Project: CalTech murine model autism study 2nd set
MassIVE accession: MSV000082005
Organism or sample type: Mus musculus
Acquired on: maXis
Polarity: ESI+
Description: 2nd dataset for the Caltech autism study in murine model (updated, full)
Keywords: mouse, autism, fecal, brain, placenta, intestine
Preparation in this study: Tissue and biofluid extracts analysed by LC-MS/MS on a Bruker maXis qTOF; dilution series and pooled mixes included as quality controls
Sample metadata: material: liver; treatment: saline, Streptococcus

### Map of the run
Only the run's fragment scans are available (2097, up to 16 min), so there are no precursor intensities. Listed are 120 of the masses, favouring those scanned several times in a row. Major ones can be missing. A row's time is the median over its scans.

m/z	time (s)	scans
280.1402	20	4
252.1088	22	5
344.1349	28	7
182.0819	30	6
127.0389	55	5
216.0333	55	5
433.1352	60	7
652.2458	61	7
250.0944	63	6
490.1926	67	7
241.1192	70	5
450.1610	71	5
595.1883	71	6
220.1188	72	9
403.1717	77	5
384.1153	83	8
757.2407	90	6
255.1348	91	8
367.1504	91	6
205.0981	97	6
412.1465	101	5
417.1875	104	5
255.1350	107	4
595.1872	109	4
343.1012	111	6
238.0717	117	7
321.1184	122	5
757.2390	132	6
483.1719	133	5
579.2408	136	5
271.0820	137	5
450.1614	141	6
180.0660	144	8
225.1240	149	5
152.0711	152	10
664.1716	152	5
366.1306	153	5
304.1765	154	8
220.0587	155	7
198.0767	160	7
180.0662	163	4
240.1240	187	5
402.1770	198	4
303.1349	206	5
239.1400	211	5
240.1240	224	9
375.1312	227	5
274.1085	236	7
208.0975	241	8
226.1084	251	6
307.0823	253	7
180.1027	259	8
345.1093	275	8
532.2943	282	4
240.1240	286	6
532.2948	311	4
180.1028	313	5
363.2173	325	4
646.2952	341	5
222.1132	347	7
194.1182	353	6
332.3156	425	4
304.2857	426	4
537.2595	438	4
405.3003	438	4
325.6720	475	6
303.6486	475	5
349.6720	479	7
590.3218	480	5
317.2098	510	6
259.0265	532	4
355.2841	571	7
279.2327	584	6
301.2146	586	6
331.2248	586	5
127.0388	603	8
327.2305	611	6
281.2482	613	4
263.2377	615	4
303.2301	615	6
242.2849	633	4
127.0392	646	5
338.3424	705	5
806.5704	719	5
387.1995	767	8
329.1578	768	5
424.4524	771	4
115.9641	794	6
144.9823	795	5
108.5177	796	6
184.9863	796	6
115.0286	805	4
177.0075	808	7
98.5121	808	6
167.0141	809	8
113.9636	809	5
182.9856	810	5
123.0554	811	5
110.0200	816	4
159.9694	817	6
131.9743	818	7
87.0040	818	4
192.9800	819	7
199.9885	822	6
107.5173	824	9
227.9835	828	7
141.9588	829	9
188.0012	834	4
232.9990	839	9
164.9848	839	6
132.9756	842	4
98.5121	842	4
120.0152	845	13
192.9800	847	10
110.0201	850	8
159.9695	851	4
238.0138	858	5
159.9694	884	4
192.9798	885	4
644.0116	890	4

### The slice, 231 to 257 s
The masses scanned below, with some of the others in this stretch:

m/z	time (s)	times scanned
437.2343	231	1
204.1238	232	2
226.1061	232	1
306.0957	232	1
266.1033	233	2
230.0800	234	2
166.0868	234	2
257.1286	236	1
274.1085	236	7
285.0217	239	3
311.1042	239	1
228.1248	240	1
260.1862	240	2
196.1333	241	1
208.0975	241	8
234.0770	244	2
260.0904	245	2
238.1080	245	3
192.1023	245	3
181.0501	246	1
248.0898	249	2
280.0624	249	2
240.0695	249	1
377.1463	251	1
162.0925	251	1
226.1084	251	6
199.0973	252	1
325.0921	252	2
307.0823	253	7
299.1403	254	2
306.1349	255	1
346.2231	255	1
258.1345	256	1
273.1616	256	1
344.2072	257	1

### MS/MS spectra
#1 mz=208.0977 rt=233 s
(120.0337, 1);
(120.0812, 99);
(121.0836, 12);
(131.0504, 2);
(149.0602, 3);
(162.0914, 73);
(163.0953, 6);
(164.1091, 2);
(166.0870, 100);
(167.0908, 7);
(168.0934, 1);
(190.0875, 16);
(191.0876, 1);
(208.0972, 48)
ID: Neutral formula C11H13NO3 ([M+H]+); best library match N-acetylphenylalanine, SMILES CC(=O)NC(Cc1ccccc1)C(=O)O. Class: Organic acids and derivatives / Carboxylic acids and derivatives.
Fragment ions:
- 208.0972 C11H14NO3+ precursor
- 190.0875 C11H12NO2+
- 166.0870 C9H12NO2+
- 162.0914 C10H12NO+
- 149.0602 C9H9O2+ (piece *C(Cc1ccccc1)C(=O)O)
- 131.0504 C9H7O+
- 120.0812 C8H10N+ phenylalanine immonium

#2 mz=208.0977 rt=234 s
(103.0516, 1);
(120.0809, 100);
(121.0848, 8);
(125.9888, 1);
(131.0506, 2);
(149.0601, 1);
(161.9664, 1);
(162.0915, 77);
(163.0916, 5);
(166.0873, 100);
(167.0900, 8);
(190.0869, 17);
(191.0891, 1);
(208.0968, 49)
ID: Neutral formula C11H13NO3 ([M+H]+); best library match N-acetylphenylalanine, SMILES CC(=O)NC(Cc1ccccc1)C(=O)O. Belongs to Organic acids and derivatives > Carboxylic acids and derivatives.
Fragment ions:
- 208.0968 C11H14NO3+ precursor
- 190.0869 C11H12NO2+
- 166.0873 C9H12NO2+
- 162.0915 C10H12NO+
- 149.0601 C9H9O2+ (piece *C(Cc1ccccc1)C(=O)O)
- 131.0506 C9H7O+
- 120.0809 C8H10N+ phenylalanine immonium

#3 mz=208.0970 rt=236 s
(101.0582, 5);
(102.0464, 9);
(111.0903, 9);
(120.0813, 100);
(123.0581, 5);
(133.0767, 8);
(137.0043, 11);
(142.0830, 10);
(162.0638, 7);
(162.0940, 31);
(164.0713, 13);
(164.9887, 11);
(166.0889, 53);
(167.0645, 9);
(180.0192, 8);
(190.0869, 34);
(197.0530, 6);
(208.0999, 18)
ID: Likely N-acetylphenylalanine, CC(=O)NC(Cc1ccccc1)C(=O)O (C11H13NO3, [M+H]+). Confidence 0.87. Class: Carboxylic acids and derivatives.
Fragment ions:
- 190.0869 C11H12NO2+
- 164.0713 C9H10NO2+
- 120.0813 C8H10N+ phenylalanine immonium
Ranked candidates for C11H13NO3 [M+H]+:
- N-acetylphenylalanine, CC(=O)NC(Cc1ccccc1)C(=O)O: 0.87
- none of these: 0.13

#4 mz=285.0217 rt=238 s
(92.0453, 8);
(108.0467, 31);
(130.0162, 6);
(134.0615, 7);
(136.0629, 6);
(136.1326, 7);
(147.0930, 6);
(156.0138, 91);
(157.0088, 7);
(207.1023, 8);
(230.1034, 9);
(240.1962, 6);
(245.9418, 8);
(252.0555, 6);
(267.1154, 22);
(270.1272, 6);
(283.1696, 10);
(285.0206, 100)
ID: Ion formula C10H10ClN4O2S+; adduct and structure open.

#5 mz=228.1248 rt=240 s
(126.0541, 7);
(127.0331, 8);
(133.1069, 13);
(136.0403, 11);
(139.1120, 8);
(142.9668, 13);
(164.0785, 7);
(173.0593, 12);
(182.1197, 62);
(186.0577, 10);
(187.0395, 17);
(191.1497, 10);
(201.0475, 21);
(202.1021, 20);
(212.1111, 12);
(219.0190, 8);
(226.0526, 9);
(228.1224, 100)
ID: Best ion formula, uncertain: C11H18NO4+. A better scan would help confirm this.

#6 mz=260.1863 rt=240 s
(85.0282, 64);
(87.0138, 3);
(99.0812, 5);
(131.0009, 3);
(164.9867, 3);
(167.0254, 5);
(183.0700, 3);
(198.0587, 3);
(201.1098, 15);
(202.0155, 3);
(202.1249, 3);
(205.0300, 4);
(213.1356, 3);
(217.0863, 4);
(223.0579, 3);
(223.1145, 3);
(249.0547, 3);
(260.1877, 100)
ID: Ion formula C13H26NO4+; adduct and structure open. Confidence 1.00. Class: Fatty Acyls.
Fragment ions:
- 260.1877 C13H26NO4+ precursor
- 99.0812 C6H11O+
- 85.0282 C4H5O2+

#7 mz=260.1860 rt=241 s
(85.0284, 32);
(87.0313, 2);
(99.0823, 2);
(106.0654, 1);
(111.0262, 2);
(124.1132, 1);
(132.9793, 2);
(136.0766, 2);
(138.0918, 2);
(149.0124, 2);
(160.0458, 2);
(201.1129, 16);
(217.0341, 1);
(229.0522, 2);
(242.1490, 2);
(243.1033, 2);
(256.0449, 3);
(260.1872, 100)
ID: Ion formula C13H26NO4+; adduct and structure open. Confidence 0.99.
Fragment ions:
- 260.1872 C13H26NO4+ precursor
- 201.1129 C10H17O4+
- 138.0918 C8H12NO+
- 136.0766 C8H10NO+
- 124.1132 C8H14N+
- 106.0654 C7H8N+
- 85.0284 C4H5O2+

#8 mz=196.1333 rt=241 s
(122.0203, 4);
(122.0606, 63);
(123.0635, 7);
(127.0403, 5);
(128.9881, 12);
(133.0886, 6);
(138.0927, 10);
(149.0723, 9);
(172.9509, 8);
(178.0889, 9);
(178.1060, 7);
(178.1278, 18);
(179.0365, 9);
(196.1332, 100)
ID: Ion formula C11H18NO2+; adduct and structure open.

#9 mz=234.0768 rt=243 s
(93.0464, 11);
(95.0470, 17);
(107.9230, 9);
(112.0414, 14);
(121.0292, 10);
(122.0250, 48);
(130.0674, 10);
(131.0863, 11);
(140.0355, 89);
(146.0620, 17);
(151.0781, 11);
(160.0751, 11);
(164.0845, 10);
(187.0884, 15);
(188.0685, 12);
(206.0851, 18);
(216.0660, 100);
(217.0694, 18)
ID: Ion C12H12NO4+, likely [M+H]+ of C12H11NO4; structure open. Confidence 0.80.
Fragment ions:
- 216.0660 C12H10NO3+
- 164.0845 C10H12O2+•
- 160.0751 C10H10NO+
- 140.0355 C6H6NO3+
- 131.0863 C10H11+
- 122.0250 C6H4NO2+
- 121.0292 C7H5O2+

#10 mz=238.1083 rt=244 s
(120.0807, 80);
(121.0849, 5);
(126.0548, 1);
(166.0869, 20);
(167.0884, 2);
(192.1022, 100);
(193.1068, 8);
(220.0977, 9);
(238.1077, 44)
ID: Ion formula C12H16NO4+; adduct and structure open. Confidence 1.00. Class: Carboxylic acids and derivatives.
Fragment ions:
- 238.1077 C12H16NO4+ precursor
- 220.0977 C12H14NO3+
- 192.1022 C11H14NO2+
- 166.0869 C9H12NO2+
- 120.0807 C8H10N+

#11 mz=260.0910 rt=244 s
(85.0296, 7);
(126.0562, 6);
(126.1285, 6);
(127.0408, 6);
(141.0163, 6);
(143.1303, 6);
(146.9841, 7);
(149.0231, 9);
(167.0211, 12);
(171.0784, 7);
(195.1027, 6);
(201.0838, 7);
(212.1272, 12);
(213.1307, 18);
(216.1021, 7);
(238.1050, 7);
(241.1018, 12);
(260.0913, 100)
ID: Best ion formula, uncertain: C12H15NNaO4+. This ion alone may not settle the call.

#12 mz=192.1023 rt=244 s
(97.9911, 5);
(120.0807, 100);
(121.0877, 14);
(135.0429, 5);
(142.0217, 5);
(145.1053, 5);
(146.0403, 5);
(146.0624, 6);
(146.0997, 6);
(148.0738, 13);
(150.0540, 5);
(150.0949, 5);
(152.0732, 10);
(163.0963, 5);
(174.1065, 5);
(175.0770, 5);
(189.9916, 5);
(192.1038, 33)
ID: Ion formula C11H14NO2+; adduct and structure open. May be an in-source fragment. Confidence 0.97.
Fragment ions:
- 192.1038 C11H14NO2+ precursor
- 175.0770 C11H11O2+
- 121.0877 C8H11N+•
- 120.0807 C8H10N+

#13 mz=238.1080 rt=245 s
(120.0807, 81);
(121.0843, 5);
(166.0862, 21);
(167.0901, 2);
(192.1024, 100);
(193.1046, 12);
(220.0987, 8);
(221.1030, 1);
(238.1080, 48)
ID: Ion formula C12H16NO4+; adduct and structure open. Confidence 1.00. Class: Carboxylic acids and derivatives.
Fragment ions:
- 238.1080 C12H16NO4+ precursor
- 220.0987 C12H14NO3+
- 192.1024 C11H14NO2+
- 166.0862 C9H12NO2+
- 120.0807 C8H10N+

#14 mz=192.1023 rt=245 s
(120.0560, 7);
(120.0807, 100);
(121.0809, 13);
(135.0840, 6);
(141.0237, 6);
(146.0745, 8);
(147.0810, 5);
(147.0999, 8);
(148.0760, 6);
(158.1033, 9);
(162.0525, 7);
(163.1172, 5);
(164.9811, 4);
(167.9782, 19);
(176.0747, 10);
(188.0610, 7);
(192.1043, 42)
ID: Ion formula C11H14NO2+; adduct and structure open. May be an in-source fragment. Confidence 0.96.
Fragment ions:
- 192.1043 C11H14NO2+ precursor
- 148.0760 C9H10NO+
- 147.0810 C10H11O+
- 120.0807 C8H10N+

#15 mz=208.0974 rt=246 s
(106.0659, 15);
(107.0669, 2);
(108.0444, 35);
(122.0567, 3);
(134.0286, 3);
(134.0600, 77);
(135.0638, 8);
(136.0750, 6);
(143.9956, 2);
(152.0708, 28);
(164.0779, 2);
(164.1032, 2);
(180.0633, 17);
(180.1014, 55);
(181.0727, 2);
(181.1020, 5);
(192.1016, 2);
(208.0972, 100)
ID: Level 3: related to the [M+H-H2O]+ ion of 3-[5-acetyl-4-(carboxymethyl)-1H-pyrrol-3-yl]propanoic acid, CC(=O)c1[nH]cc(CCC(=O)O)c1CC(=O)O, with +H2 -O (-13.9793 Da). Ion formula C11H14NO3+. The formula is firmer than the structure.
Fragment ions:
- 208.0972 C11H14NO3+ precursor
- 180.1014 C10H14NO2+
- 152.0708 C8H10NO2+
- 136.0750 C8H10NO+
- 134.0600 C8H8NO+
- 106.0659 C7H8N+

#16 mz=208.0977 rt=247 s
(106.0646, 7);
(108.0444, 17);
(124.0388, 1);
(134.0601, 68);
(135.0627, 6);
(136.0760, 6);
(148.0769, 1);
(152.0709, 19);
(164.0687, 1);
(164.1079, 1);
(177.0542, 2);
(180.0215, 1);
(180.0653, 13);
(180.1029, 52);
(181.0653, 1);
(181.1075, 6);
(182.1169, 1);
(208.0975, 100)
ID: Level 3: related to the [M+H-H2O]+ ion of 3-[5-acetyl-4-(carboxymethyl)-1H-pyrrol-3-yl]propanoic acid, CC(=O)c1[nH]cc(CCC(=O)O)c1CC(=O)O, with +H2 -O (-13.9793 Da). That gives C11H14NO3+. The link is tentative.
Fragment ions:
- 208.0975 C11H14NO3+ precursor
- 180.1029 C10H14NO2+
- 180.0653 C9H10NO3+
- 152.0709 C8H10NO2+
- 148.0769 C9H10NO+
- 136.0760 C8H10NO+
- 134.0601 C8H8NO+
- 106.0646 C7H8N+

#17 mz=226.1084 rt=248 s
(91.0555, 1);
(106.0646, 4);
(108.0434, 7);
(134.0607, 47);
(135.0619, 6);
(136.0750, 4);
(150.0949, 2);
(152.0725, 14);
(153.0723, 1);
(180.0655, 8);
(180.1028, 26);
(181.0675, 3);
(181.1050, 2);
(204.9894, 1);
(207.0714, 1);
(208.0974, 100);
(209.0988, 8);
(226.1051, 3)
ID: Ion formula C11H16NO4+; adduct and structure open. Confidence 1.00.
Fragment ions:
- 208.0974 C11H14NO3+
- 180.1028 C10H14NO2+
- 180.0655 C9H10NO3+
- 134.0607 C8H8NO+
- 108.0434 C6H6NO+
- 106.0646 C7H8N+

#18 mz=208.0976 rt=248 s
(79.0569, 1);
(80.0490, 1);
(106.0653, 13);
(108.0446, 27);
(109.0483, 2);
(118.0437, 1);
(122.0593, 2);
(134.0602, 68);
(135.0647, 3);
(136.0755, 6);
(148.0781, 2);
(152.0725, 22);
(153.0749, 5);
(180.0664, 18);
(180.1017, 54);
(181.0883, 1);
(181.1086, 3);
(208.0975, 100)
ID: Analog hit: 3-[5-acetyl-4-(carboxymethyl)-1H-pyrrol-3-yl]propanoic acid | CC(=O)c1[nH]cc(CCC(=O)O)c1CC(=O)O | [M+H-H2O]+ | delta -13.9793 | +H2 -O. Ion formula C11H14NO3+. Probably a carbonyl reduced to CH2; the site is not known. Treat the relationship as a lead only.
Fragment ions:
- 208.0975 C11H14NO3+ precursor
- 180.1017 C10H14NO2+
- 180.0664 C9H10NO3+
- 136.0755 C8H10NO+
- 134.0602 C8H8NO+
- 122.0593 C7H8NO+
- 106.0653 C7H8N+
- 80.0490 C5H6N+

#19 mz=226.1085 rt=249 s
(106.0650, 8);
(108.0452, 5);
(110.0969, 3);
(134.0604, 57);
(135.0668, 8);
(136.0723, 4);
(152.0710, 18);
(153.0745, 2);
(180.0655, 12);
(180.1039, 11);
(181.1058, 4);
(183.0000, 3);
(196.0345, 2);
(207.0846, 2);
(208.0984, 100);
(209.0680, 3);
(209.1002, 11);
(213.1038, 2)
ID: Ion formula C11H16NO4+; adduct and structure open. Confidence 1.00.
Fragment ions:
- 208.0984 C11H14NO3+
- 180.0655 C9H10NO3+
- 152.0710 C8H10NO2+
- 134.0604 C8H8NO+
- 108.0452 C6H6NO+
- 106.0650 C7H8N+

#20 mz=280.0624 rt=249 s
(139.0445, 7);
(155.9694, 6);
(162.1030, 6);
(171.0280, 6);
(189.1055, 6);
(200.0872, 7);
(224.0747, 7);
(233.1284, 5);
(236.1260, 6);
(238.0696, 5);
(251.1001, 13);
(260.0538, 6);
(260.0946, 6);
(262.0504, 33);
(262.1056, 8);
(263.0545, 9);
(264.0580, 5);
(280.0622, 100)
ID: Ion formula C11H15NNaO4S+; adduct and structure open. This ion alone may not settle the call.

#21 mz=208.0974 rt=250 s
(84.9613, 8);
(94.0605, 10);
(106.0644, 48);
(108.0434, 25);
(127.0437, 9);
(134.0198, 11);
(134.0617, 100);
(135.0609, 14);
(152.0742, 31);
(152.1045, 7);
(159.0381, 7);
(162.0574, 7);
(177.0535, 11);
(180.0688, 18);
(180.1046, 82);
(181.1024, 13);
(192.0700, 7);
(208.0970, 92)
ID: Ion formula C11H14NO3+; adduct and structure open. A better scan would help confirm this.

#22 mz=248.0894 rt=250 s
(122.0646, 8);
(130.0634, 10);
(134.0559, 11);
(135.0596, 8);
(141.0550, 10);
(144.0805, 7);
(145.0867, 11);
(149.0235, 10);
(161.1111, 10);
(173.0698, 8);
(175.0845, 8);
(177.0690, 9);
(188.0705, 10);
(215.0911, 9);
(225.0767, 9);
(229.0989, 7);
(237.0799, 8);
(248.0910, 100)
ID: Best ion formula, uncertain: C11H15NNaO4+.

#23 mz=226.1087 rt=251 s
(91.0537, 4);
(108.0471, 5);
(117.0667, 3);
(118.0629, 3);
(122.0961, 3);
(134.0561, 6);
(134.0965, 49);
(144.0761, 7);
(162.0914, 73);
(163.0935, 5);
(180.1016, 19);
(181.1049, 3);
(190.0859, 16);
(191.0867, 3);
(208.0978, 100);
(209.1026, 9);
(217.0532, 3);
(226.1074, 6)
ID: Ion C11H16NO4+, likely [M+H]+ of C11H15NO4; structure open. Confidence 0.96.
Fragment ions:
- 226.1074 C11H16NO4+ precursor
- 208.0978 C11H14NO3+
- 190.0859 C11H12NO2+
- 180.1016 C10H14NO2+
- 162.0914 C10H12NO+
- 134.0965 C9H12N+
- 91.0537 C7H7+

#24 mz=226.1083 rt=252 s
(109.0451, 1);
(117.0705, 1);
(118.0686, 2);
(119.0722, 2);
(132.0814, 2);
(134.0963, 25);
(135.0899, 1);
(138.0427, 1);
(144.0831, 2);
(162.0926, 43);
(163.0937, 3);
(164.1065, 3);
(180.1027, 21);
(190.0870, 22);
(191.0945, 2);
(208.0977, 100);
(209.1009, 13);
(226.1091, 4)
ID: Ion C11H16NO4+, likely [M+H]+ of C11H15NO4; structure open. Confidence 0.99.
Fragment ions:
- 226.1091 C11H16NO4+ precursor
- 208.0977 C11H14NO3+
- 190.0870 C11H12NO2+
- 180.1027 C10H14NO2+
- 162.0926 C10H12NO+
- 134.0963 C9H12N+

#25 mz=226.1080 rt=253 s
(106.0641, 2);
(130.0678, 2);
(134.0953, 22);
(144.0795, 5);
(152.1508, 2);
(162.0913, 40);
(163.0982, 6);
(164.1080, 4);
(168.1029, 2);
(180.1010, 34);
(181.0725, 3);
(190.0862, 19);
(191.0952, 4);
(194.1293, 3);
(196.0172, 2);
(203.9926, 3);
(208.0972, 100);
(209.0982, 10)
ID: Ion C11H16NO4+, likely [M+H]+ of C11H15NO4; structure open. Confidence 0.96.
Fragment ions:
- 208.0972 C11H14NO3+
- 190.0862 C11H12NO2+
- 180.1010 C10H14NO2+
- 162.0913 C10H12NO+

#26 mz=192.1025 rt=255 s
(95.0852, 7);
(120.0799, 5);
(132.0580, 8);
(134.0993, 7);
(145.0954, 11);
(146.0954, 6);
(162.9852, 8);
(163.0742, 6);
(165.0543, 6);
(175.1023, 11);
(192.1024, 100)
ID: Ion formula C11H14NO2+; adduct and structure open.

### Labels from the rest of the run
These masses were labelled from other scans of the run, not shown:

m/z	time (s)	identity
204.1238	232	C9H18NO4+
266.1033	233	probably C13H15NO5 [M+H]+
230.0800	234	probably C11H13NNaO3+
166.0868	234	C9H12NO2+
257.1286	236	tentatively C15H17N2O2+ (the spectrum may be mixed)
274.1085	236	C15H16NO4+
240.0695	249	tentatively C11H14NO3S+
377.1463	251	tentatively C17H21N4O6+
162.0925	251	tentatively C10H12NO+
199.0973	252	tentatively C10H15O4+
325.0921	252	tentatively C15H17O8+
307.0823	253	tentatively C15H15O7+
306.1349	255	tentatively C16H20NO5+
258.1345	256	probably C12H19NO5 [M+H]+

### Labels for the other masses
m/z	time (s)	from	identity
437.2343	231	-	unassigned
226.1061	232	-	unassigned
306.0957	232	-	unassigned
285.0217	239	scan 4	probably C10H10ClN4O2S+
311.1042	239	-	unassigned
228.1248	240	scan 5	tentatively C11H18NO4+
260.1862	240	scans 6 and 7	C13H26NO4+
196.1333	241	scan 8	probably C11H18NO2+
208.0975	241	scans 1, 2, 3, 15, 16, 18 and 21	putatively N-acetylphenylalanine, C11H13NO3 [M+H]+
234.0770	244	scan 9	probably C12H11NO4 [M+H]+
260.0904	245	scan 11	tentatively C12H15NNaO4+
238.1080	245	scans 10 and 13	C12H16NO4+
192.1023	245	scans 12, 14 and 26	C11H14NO2+
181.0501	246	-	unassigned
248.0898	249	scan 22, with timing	probably [M+Na]+ of the molecule that gives 226.1084 (C11H15NO4)
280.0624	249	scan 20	probably C11H15NNaO4S+
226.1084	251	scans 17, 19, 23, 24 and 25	probably C11H15NO4 [M+H]+
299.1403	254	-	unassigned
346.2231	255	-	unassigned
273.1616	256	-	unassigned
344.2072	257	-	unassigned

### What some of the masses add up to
- At 251 s, 2 masses probably come from one molecule, C11H15NO4: 226.1084 [M+H]+ and 248.0898 [M+Na]+.